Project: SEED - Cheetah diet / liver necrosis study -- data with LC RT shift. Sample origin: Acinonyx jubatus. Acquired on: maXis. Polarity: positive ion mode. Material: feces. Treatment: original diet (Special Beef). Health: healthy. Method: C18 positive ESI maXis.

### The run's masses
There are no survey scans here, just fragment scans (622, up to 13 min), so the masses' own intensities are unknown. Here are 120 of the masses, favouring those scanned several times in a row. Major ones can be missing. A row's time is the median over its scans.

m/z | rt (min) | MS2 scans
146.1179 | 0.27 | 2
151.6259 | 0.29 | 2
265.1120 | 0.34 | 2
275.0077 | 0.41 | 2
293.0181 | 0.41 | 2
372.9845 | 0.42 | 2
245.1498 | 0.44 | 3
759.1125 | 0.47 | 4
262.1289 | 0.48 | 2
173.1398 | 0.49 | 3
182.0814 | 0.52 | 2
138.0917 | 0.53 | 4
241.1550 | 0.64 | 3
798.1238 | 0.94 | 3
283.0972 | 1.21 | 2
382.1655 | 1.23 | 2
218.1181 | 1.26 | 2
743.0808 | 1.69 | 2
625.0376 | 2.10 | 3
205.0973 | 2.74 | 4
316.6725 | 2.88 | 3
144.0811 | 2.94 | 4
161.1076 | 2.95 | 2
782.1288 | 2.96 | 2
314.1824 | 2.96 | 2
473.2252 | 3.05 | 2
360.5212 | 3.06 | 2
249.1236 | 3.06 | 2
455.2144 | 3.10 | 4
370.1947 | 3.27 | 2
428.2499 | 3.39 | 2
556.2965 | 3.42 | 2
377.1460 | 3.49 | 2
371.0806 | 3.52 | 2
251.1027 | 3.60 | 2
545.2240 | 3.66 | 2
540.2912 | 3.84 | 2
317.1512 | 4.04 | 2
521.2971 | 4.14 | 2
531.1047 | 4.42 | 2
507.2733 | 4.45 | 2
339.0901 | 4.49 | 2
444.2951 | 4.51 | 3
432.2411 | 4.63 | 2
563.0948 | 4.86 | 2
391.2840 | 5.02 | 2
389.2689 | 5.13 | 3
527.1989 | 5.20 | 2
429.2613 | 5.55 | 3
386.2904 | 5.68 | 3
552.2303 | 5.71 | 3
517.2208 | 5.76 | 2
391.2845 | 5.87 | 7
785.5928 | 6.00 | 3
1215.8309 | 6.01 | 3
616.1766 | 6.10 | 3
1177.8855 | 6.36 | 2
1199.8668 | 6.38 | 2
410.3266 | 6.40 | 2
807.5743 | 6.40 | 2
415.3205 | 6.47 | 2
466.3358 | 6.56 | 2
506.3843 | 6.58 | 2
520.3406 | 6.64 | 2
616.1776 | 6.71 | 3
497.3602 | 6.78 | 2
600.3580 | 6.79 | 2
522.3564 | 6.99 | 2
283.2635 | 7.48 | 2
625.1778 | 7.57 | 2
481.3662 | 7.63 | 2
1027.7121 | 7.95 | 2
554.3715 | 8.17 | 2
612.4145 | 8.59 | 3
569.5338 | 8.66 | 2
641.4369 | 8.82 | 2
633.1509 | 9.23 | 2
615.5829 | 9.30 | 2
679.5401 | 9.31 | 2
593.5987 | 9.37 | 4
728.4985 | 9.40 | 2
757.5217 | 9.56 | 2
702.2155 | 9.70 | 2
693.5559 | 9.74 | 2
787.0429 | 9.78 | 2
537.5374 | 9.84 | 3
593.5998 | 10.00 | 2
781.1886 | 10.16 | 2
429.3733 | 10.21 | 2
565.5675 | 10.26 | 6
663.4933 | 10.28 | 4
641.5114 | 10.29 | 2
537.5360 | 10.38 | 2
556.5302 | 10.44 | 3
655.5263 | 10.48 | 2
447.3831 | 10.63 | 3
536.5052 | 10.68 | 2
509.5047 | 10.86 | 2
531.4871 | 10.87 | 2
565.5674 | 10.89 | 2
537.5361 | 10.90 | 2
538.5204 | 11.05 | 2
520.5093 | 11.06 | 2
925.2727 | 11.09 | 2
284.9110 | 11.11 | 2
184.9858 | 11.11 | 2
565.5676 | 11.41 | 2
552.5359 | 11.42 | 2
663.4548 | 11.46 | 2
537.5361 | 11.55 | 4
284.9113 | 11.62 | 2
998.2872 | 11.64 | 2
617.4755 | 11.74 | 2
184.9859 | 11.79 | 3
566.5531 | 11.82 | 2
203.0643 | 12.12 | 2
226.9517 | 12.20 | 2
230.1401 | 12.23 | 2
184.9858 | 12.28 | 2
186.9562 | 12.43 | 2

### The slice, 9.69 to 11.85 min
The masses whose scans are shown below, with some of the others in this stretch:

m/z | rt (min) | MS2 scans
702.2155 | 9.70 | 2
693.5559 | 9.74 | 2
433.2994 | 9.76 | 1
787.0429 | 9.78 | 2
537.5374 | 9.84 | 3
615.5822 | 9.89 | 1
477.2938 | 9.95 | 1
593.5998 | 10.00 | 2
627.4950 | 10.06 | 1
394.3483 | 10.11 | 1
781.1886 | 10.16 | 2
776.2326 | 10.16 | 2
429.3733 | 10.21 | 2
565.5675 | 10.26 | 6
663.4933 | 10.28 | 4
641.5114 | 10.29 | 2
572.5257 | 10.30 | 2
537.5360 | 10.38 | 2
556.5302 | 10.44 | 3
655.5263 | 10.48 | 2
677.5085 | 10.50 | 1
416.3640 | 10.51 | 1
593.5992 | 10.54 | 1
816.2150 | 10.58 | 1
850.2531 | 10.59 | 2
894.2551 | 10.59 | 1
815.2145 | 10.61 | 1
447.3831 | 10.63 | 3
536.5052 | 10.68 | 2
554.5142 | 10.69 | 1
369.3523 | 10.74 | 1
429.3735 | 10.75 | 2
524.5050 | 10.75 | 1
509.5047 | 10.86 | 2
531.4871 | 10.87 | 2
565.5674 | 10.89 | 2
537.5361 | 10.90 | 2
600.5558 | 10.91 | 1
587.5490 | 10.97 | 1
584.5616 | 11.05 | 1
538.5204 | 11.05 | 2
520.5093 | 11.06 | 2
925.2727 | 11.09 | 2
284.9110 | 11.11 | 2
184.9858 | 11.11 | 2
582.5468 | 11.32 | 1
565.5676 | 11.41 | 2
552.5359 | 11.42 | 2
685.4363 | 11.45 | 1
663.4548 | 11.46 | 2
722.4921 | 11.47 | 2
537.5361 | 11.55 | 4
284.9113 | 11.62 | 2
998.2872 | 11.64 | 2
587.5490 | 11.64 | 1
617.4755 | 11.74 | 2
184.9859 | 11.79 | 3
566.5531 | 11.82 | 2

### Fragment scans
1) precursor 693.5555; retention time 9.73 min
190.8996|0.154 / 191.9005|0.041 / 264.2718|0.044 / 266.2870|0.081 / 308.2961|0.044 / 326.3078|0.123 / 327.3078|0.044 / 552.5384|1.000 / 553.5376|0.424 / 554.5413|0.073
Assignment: Lipid PE-Cer 35:0;O3 (C37H77N2O7P, [M+H]+); chains and positions are not fixed. Confidence 0.91.
Fragment ions: 308.2961: C20H38NO+; 552.5384: C35H70NO3+

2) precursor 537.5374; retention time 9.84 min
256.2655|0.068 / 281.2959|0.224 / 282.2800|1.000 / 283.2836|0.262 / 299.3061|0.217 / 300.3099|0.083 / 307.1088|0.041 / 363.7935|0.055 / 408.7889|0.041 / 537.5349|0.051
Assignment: [M+H]+ of C34H68N2O2; a weak lead is N-[2-(hexadecanoylamino)ethyl]hexadecanamide, CCCCCCCCCCCCCCCC(=O)NCCNC(=O)CCCCCCCCCCCCCCC or something close to it. Confidence 0.59. Class: Fatty Acyls. A better scan would help confirm this.
Fragment ions: 281.2959: C18H37N2+; 282.2800: C18H36NO+; 299.3061: C18H39N2O+; 537.5349: precursor

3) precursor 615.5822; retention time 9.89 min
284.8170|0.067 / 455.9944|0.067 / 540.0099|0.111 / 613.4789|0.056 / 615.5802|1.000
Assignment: Best ion formula, uncertain: C38H76N2NaO2+. This ion alone may not settle the call.

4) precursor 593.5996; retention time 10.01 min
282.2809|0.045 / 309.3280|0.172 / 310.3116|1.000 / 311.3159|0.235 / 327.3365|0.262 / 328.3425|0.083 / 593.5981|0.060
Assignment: Likely CCCCCCCCCCCCCCCCCC(=O)NCCNC(=O)CCCCCCCCCCCCCCCCC or a close isomer (C38H76N2O2, [M+H]+). Confidence 0.75. Class: Fatty Acyls.
Fragment ions: 282.2809: C18H36NO+; 309.3280: C20H41N2+; 310.3116: C20H40NO+; 327.3365: C20H43N2O+; 593.5981: precursor

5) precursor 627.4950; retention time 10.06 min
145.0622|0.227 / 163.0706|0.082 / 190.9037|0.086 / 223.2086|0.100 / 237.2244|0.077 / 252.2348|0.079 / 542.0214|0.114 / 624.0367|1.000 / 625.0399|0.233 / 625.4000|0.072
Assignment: Best ion formula, uncertain: C35H67N2O7+. This ion alone may not settle the call. Much of the strong signal is not assigned to this ion.

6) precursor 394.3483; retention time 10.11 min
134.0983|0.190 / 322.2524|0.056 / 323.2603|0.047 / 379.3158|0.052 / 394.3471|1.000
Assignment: [M+H]+ of C28H43N; best candidate, uncertain: DODPA, CC(C)(C)CC(C)(C)c1ccc(Nc2ccc(C(C)(C)CC(C)(C)C)cc2)cc1.

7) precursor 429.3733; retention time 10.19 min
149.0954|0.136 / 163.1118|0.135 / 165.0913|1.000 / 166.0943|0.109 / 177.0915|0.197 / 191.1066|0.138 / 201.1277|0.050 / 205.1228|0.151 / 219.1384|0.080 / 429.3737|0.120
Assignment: C29H49O2+; most likely C29H48O2 as [M+H]+. No structure assigned. Confidence 0.73. Class: Prenol lipids.
Fragment ions: 163.1118: C11H15O+; 165.0913: C10H13O2+; 177.0915: C11H13O2+; 191.1066: C12H15O2+; 201.1277: C14H17O+; 205.1228: C13H17O2+; 219.1384: C14H19O2+; 429.3737: precursor

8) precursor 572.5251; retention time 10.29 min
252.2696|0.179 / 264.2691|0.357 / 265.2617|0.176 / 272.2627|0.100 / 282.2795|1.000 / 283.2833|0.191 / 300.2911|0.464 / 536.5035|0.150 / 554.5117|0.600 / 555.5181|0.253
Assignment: C34H70NO5+; most likely C34H69NO5 as [M+H]+. No structure assigned. Confidence 0.99.
Fragment ions: 252.2696: C17H34N+; 264.2691: C18H34N+; 282.2795: C18H36NO+; 300.2911: C18H38NO2+; 536.5035: C34H66NO3+

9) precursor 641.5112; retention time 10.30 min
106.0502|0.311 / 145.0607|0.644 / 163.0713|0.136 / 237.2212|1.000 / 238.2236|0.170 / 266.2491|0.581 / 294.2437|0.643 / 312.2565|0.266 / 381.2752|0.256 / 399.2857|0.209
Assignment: C36H69N2O7+; most likely C36H68N2O7 as [M+H]+. No structure assigned. Confidence 1.00. Class: Carboxylic acids and derivatives.
Candidates for C36H68N2O7 [M+H]+, with the chance of each: Topostin D (D640), CCCCCCCCCCCCCC(CC(=O)NCC(=O)NC(CO)C(=O)O)OC(=O)CCCCCCCCCCCC(C)C: 21%; CC(C)CCCCCCCCCCCC(=O)OC(CCCCCCCCCCC(C)C)CC(=O)NCC(=O)NC(CO)C(=O)O: 20%; NAGlySer 15:0/16:0, CCCCCCCCCCCCCCC(=O)OC(CCCCCCCC)CCCCCCC(=O)NCC(=O)NC(CO)C(=O)O: 13%; none of these: 46%
Fragment ions: 106.0502: C3H8NO3+; 145.0607: C5H9N2O3+; 163.0713: C5H11N2O4+; 237.2212: C16H29O+; 266.2491: C17H32NO+; 294.2437: C18H32NO2+; 312.2565: C21H32N2+•; 381.2752: C21H37N2O4+; 399.2857: C21H39N2O5+

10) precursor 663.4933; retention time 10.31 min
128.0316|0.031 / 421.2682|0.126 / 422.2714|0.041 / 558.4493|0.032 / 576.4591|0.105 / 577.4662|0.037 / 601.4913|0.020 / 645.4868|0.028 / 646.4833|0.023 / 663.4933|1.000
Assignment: Comes out with scan 9, and the two masses fit one molecule, C36H68N2O7, as [M+H]+ there and [M+Na]+ here. [M+Na]+ of C36H68N2O7; a weak lead is Topostin D (D640), CCCCCCCCCCCCCC(CC(=O)NCC(=O)NC(CO)C(=O)O)OC(=O)CCCCCCCCCCCC(C)C or something close to it. Confidence 0.52.
Fragment ions: 128.0316: C3H7NNaO3+; 421.2682: C21H38N2NaO5+; 558.4493: C33H61NNaO4+; 576.4591: C33H63NNaO5+; 601.4913: C35H66N2NaO4+; 663.4933: precursor

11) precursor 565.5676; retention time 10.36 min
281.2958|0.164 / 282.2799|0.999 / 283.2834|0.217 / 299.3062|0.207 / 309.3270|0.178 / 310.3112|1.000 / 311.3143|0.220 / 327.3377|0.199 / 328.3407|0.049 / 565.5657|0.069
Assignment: Likely N-[2-(hexadecanoylamino)ethyl]octadecanamide, CCCCCCCCCCCCCCCCCC(=O)NCCNC(=O)CCCCCCCCCCCCCCC or a close isomer (C36H72N2O2, [M+H]+). Confidence 0.73. Class: Fatty Acyls.
Fragment ions: 281.2958: C18H37N2+; 282.2799: C18H36NO+; 299.3062: C18H39N2O+; 309.3270: C20H41N2+; 310.3112: C20H40NO+; 327.3377: C20H43N2O+; 565.5657: precursor

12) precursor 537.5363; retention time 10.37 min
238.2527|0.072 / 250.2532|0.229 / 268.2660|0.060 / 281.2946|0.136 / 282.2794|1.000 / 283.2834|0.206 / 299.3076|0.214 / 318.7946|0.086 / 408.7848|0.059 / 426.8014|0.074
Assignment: [M+H]+ of C34H68N2O2; a weak lead is N-[2-(hexadecanoylamino)ethyl]hexadecanamide, CCCCCCCCCCCCCCCC(=O)NCCNC(=O)CCCCCCCCCCCCCCC or something close to it. Confidence 0.63.
Fragment ions: 238.2527: C16H32N+; 250.2532: C17H32N+; 281.2946: C18H37N2+; 282.2794: C18H36NO+; 299.3076: C18H39N2O+

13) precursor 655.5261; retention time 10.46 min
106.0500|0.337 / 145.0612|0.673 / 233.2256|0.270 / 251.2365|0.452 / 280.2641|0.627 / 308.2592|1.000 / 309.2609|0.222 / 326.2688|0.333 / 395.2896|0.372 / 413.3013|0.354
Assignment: C37H71N2O7+; most likely C37H70N2O7 as [M+H]+. No structure assigned. Confidence 1.00. Class: Carboxylic acids and derivatives.
Candidates for C37H70N2O7 [M+H]+, with the chance of each: CC(C)CCCCCCCCCCCC(=O)OC(CCCCCCCCCCCC(C)C)CC(=O)NCC(=O)NC(CO)C(=O)O: 49%; NAGlySer 15:0/17:0, CCCCCCCCCCCCCCC(=O)OC(CCCCCCCC)CCCCCCCC(=O)NCC(=O)NC(CO)C(=O)O: 5%; none of these: 46%
Fragment ions: 106.0500: C3H8NO3+; 145.0612: C5H9N2O3+; 251.2365: C17H31O+; 280.2641: C18H34NO+; 308.2592: C19H34NO2+; 326.2688: C19H36NO3+; 395.2896: C22H39N2O4+; 413.3013: C22H41N2O5+

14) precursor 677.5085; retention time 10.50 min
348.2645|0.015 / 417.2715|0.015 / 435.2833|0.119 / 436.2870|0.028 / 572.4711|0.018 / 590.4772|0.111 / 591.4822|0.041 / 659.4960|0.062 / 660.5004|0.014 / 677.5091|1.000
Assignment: Appears at about the same time as scan 13, and together they fit one molecule, C37H70N2O7, as [M+H]+ there and [M+Na]+ here. So this ion is probably C37H70N2NaO7+.
Candidates for C37H70N2O7 [M+Na]+, with the chance of each: CC(C)CCCCCCCCCCCC(=O)OC(CCCCCCCCCCCC(C)C)CC(=O)NCC(=O)NC(CO)C(=O)O: 48%; NAGlySer 15:0/17:0, CCCCCCCCCCCCCCC(=O)OC(CCCCCCCC)CCCCCCCC(=O)NCC(=O)NC(CO)C(=O)O: 7%; CCCC(C)CCCCCCCCCC(CC(=O)NCC(=O)NC(CO)C(=O)O)OC(=O)CCCCCCCCCCCC(C)C: 5%; none of these: 40%
Fragment ions: 435.2833: C22H40N2NaO5+; 572.4711: C36H62NO4+; 659.4960: C37H68N2NaO6+; 677.5091: precursor

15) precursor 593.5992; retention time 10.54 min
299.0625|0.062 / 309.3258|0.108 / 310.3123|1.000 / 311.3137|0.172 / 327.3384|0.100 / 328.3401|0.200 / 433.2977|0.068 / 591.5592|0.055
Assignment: Likely CCCCCCCCCCCCCCCCCC(=O)NCCNC(=O)CCCCCCCCCCCCCCCCC or a close isomer (C38H76N2O2, [M+H]+). Confidence 0.74. Class: Fatty Acyls.
Fragment ions: 309.3258: C20H41N2+; 310.3123: C20H40NO+; 327.3384: C20H43N2O+

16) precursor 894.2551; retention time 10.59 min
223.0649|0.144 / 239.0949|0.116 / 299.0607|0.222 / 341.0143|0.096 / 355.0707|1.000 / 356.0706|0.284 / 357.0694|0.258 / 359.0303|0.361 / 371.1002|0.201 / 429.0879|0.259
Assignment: Reads as siloxane background ion. Confidence 0.95.

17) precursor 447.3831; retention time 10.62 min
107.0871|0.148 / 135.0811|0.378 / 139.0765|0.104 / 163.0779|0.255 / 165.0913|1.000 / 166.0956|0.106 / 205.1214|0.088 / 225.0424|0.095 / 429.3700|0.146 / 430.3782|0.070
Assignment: Best ion formula, uncertain: C29H51O3+. The call may need more than this one scan. Confidence 0.62.
Candidates for C29H50O3 [M+H]+, with the chance of each: Tocopherylquinone, CC1=C(C)C(=O)C(CCC(C)(O)CCCC(C)CCCC(C)CCCC(C)C)=C(C)C1=O: 21%; Cc1c(O)c(C)c2c(c1CO)OC(C)(CCCC(C)CCCC(C)CCCC(C)C)CC2: 10%; Cc1c(C)c2c(c(C)c1O)CCC(C)(CCCC(C)CCCC(C)CCCC(C)(C)O)O2: 4%; CC1=C(C)C(C)(O)C(=O)C2=C1OC(C)(CCCC(C)CCCC(C)CCCC(C)C)CC2: 3%; CCCCCCCCCCCCCCCCC(C)(O)CCC1=C(C)C(=O)C(C)=C(C)C1=O: 3%; none of these: 59%
Fragment ions: 135.0811: C9H11O+; 139.0765: C8H11O2+; 165.0913: C10H13O2+

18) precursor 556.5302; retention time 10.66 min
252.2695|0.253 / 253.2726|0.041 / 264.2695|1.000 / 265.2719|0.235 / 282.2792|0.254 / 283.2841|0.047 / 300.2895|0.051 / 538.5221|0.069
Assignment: A weak lead: Cer 34:0;O3, C34H69NO4, [M+H]+. Confidence 0.59.
Fragment ions: 252.2695: C17H34N+; 264.2695: C18H34N+; 282.2792: C18H36NO+; 300.2895: C18H38NO2+; 538.5221: C34H68NO3+

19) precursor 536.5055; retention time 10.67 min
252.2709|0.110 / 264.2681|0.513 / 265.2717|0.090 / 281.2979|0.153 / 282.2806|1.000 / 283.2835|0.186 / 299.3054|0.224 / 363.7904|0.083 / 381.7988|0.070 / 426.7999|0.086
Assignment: ceramide; Cer 18:1;O2/16:1; C34H65NO3; [M+H]+. Double-bond positions are not determined.
Fragment ions: 264.2681: C18H34N+; 282.2806: C18H36NO+

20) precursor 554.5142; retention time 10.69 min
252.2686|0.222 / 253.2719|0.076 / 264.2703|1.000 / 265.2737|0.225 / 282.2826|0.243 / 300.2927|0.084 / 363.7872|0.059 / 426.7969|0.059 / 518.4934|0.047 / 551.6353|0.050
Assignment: A weak lead: Cer 34:1;O3, C34H67NO4, [M+H]+. A better scan would help confirm this. Confidence 0.51.
Fragment ions: 252.2686: C17H34N+; 264.2703: C18H34N+; 518.4934: C34H64NO2+

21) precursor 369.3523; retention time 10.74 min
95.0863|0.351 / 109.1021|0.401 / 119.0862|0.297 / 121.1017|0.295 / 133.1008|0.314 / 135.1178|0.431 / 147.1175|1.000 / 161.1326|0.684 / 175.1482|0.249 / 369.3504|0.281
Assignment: The ion is C27H45+. Confidence 1.00. Class: Steroids and steroid derivatives.
Fragment ions: 95.0863: C7H11+; 109.1021: C8H13+; 119.0862: C9H11+; 121.1017: C9H13+; 133.1008: C10H13+; 135.1178: C10H15+; 147.1175: C11H15+; 161.1326: C12H17+; 175.1482: C13H19+; 369.3504: precursor

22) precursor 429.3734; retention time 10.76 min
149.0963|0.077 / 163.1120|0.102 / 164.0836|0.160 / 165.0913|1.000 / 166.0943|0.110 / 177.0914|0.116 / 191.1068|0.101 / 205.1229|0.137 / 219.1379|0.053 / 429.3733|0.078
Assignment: C29H49O2+; most likely C29H48O2 as [M+H]+. No structure assigned. Confidence 0.74. Class: Prenol lipids.
Fragment ions: 149.0963: C10H13O+; 163.1120: C11H15O+; 164.0836: C10H12O2+•; 165.0913: C10H13O2+; 177.0914: C11H13O2+; 191.1068: C12H15O2+; 205.1229: C13H17O2+; 219.1379: C14H19O2+; 429.3733: precursor

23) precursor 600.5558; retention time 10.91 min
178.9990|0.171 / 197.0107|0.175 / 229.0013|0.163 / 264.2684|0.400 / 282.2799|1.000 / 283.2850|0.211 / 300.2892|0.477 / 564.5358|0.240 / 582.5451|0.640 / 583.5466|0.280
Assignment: C36H74NO5+; most likely C36H73NO5 as [M+H]+. No structure assigned. Confidence 0.93.
Fragment ions: 264.2684: C18H34N+; 282.2799: C18H36NO+; 300.2892: C18H38NO2+; 564.5358: C36H70NO3+; 582.5451: C36H72NO4+

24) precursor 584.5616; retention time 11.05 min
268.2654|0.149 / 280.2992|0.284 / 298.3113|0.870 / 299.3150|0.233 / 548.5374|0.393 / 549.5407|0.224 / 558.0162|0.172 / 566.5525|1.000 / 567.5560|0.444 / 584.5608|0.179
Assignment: A weak lead: Cer 36:0;O3, C36H73NO4, [M+H]+. The call may need more than this one scan. Confidence 0.63.
Fragment ions: 280.2992: C19H38N+; 298.3113: C19H40NO+; 566.5525: C36H72NO3+; 584.5608: precursor

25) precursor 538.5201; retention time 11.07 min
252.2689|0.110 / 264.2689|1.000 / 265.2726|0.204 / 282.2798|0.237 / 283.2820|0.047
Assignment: Level 3: Cer 18:1;O2/16:0 | C34H67NO3 | [M+H]+. Double-bond positions are not determined.
Fragment ions: 252.2689: C17H34N+; 264.2689: C18H34N+; 282.2798: C18H36NO+

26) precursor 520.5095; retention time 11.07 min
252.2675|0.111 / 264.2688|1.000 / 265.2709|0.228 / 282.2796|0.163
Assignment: Appears at about the same time as scan 25, and together they fit one molecule, C34H67NO3, as [M+H]+ there and [M+H-H2O]+ here. ceramide; Cer 18:1;O2/16:0; C34H67NO3; [M+H-H2O]+.
Fragment ions: 264.2688: C18H34N+; 282.2796: C18H36NO+

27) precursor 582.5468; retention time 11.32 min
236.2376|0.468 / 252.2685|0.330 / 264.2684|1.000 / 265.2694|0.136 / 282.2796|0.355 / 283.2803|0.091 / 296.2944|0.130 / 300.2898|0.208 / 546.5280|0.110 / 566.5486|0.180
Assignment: Lipid Cer 36:1;O3 (C36H71NO4, [M+H]+); chains and positions are not fixed. Confidence 0.91.
Fragment ions: 236.2376: C16H30N+; 252.2685: C17H34N+; 264.2684: C18H34N+; 282.2796: C18H36NO+; 296.2944: C19H38NO+; 300.2898: C18H38NO2+; 546.5280: C36H68NO2+

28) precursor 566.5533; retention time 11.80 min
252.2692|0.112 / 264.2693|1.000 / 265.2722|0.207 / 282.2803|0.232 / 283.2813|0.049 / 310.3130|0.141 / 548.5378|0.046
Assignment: Fragments are those of a ceramide. Mass fits Cer 18:1;O2/18:0, C36H71NO3, as [M+H]+.
Fragment ions: 252.2692: C17H34N+; 264.2693: C18H34N+; 282.2803: C18H36NO+

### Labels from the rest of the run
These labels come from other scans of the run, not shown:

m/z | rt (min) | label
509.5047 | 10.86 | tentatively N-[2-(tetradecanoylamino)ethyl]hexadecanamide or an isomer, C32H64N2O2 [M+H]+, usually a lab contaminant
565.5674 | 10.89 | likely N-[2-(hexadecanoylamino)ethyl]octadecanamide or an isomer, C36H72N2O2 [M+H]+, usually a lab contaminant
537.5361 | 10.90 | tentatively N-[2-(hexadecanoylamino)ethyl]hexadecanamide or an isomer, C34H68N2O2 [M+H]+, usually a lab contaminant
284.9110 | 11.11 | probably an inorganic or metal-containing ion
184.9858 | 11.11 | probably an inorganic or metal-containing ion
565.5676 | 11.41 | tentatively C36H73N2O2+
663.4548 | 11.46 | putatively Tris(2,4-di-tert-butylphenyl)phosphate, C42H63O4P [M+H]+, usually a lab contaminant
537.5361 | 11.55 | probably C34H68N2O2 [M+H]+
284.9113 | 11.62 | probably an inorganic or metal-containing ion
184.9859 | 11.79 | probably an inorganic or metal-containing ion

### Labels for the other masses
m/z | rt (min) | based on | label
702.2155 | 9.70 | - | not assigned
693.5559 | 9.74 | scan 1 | PE-Cer 35:0;O3, C37H77N2O7P [M+H]+
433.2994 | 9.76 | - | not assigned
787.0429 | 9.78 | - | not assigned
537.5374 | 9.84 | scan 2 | tentatively N-[2-(hexadecanoylamino)ethyl]hexadecanamide or an isomer, C34H68N2O2 [M+H]+, usually a lab contaminant
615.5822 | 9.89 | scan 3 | tentatively C38H76N2NaO2+
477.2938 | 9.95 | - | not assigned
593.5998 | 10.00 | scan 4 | likely CCCCCCCCCCCCCCCCCC(=O)NCCNC(=O)CCCCCCCCCCCCCCCCC or an isomer, C38H76N2O2 [M+H]+, usually a lab contaminant
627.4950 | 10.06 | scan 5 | tentatively C35H67N2O7+ (the spectrum may be mixed)
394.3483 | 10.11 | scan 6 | tentatively DODPA, C28H43N [M+H]+, usually a lab contaminant
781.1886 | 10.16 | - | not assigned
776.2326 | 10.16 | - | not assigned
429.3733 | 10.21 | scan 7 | probably C29H48O2 [M+H]+
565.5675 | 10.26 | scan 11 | likely N-[2-(hexadecanoylamino)ethyl]octadecanamide or an isomer, C36H72N2O2 [M+H]+, usually a lab contaminant
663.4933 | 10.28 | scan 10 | tentatively Topostin D (D640) or an isomer, C36H68N2O7 [M+Na]+
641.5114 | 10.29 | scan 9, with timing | probably [M+H]+ of the molecule that gives 663.4933 (tentatively Topostin D (D640) or an isomer)
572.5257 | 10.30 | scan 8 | probably C34H69NO5 [M+H]+
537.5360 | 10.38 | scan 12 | tentatively N-[2-(hexadecanoylamino)ethyl]hexadecanamide or an isomer, C34H68N2O2 [M+H]+, usually a lab contaminant
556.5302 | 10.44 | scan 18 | tentatively Cer 34:0;O3, C34H69NO4 [M+H]+
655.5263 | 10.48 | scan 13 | probably C37H70N2O7 [M+H]+
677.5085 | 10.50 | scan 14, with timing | probably [M+Na]+ of the molecule that gives 655.5263 (C37H70N2O7)
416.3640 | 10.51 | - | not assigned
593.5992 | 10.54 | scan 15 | likely CCCCCCCCCCCCCCCCCC(=O)NCCNC(=O)CCCCCCCCCCCCCCCCC or an isomer, C38H76N2O2 [M+H]+, usually a lab contaminant
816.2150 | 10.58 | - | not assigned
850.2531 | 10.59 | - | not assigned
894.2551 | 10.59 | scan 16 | probably a siloxane background ion
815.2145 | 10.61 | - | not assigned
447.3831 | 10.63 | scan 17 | tentatively C29H51O3+
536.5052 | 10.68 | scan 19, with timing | Cer 18:1;O2/16:1, C34H65NO3 [M+H]+, though it may just be [M+H-H2O]+ of the molecule that gives 554.5142 (tentatively Cer 34:1;O3)
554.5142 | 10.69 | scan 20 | tentatively Cer 34:1;O3, C34H67NO4 [M+H]+
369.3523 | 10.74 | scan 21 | C27H45+
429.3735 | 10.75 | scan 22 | probably C29H48O2 [M+H]+
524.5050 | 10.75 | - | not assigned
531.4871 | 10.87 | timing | probably [M+Na]+ of the molecule that gives 509.5047 (C32H64N2O2), usually a lab contaminant
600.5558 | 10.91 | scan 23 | probably C36H73NO5 [M+H]+
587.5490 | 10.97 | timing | probably [M+Na]+ of the molecule that gives 565.5674 (likely N-[2-(hexadecanoylamino)ethyl]octadecanamide or an isomer), usually a lab contaminant
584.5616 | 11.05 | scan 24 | tentatively Cer 36:0;O3, C36H73NO4 [M+H]+
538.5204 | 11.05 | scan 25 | Cer 18:1;O2/16:0, C34H67NO3 [M+H]+
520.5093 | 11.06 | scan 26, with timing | probably [M+H-H2O]+ of the molecule that gives 538.5204 (Cer 18:1;O2/16:0)
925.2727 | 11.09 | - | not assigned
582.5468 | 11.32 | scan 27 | Cer 36:1;O3, C36H71NO4 [M+H]+
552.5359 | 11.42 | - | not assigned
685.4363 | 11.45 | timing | probably [M+Na]+ of the molecule that gives 663.4548 (putatively Tris(2,4-di-tert-butylphenyl)phosphate), usually a lab contaminant
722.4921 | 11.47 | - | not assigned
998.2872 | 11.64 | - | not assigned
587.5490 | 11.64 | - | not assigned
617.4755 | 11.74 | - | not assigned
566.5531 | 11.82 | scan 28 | Cer 18:1;O2/18:0, C36H71NO3 [M+H]+

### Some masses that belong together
- At 10.28 min, 2 masses probably come from one molecule, tentatively Topostin D (D640) or an isomer (C36H68N2O7): 663.4933 [M+Na]+ and 641.5114 [M+H]+.
- At 10.48 min, 2 masses probably come from one molecule, C37H70N2O7: 655.5263 [M+H]+ and 677.5085 [M+Na]+.
- At 10.86 min, 2 masses probably come from one molecule, tentatively N-[2-(tetradecanoylamino)ethyl]hexadecanamide or an isomer (C32H64N2O2), usually a lab contaminant: 509.5047 [M+H]+ and 531.4871 [M+Na]+.
- At 10.89 min, 2 masses probably come from one molecule, likely N-[2-(hexadecanoylamino)ethyl]octadecanamide or an isomer (C36H72N2O2), usually a lab contaminant: 565.5674 [M+H]+ and 587.5490 [M+Na]+.
- At 11.05 min, 2 masses probably come from one molecule, Cer 18:1;O2/16:0 (C34H67NO3): 538.5204 [M+H]+ and 520.5093 [M+H-H2O]+.
- At 11.46 min, 2 masses probably come from one molecule, putatively Tris(2,4-di-tert-butylphenyl)phosphate (C42H63O4P), usually a lab contaminant: 663.4548 [M+H]+ and 685.4363 [M+Na]+.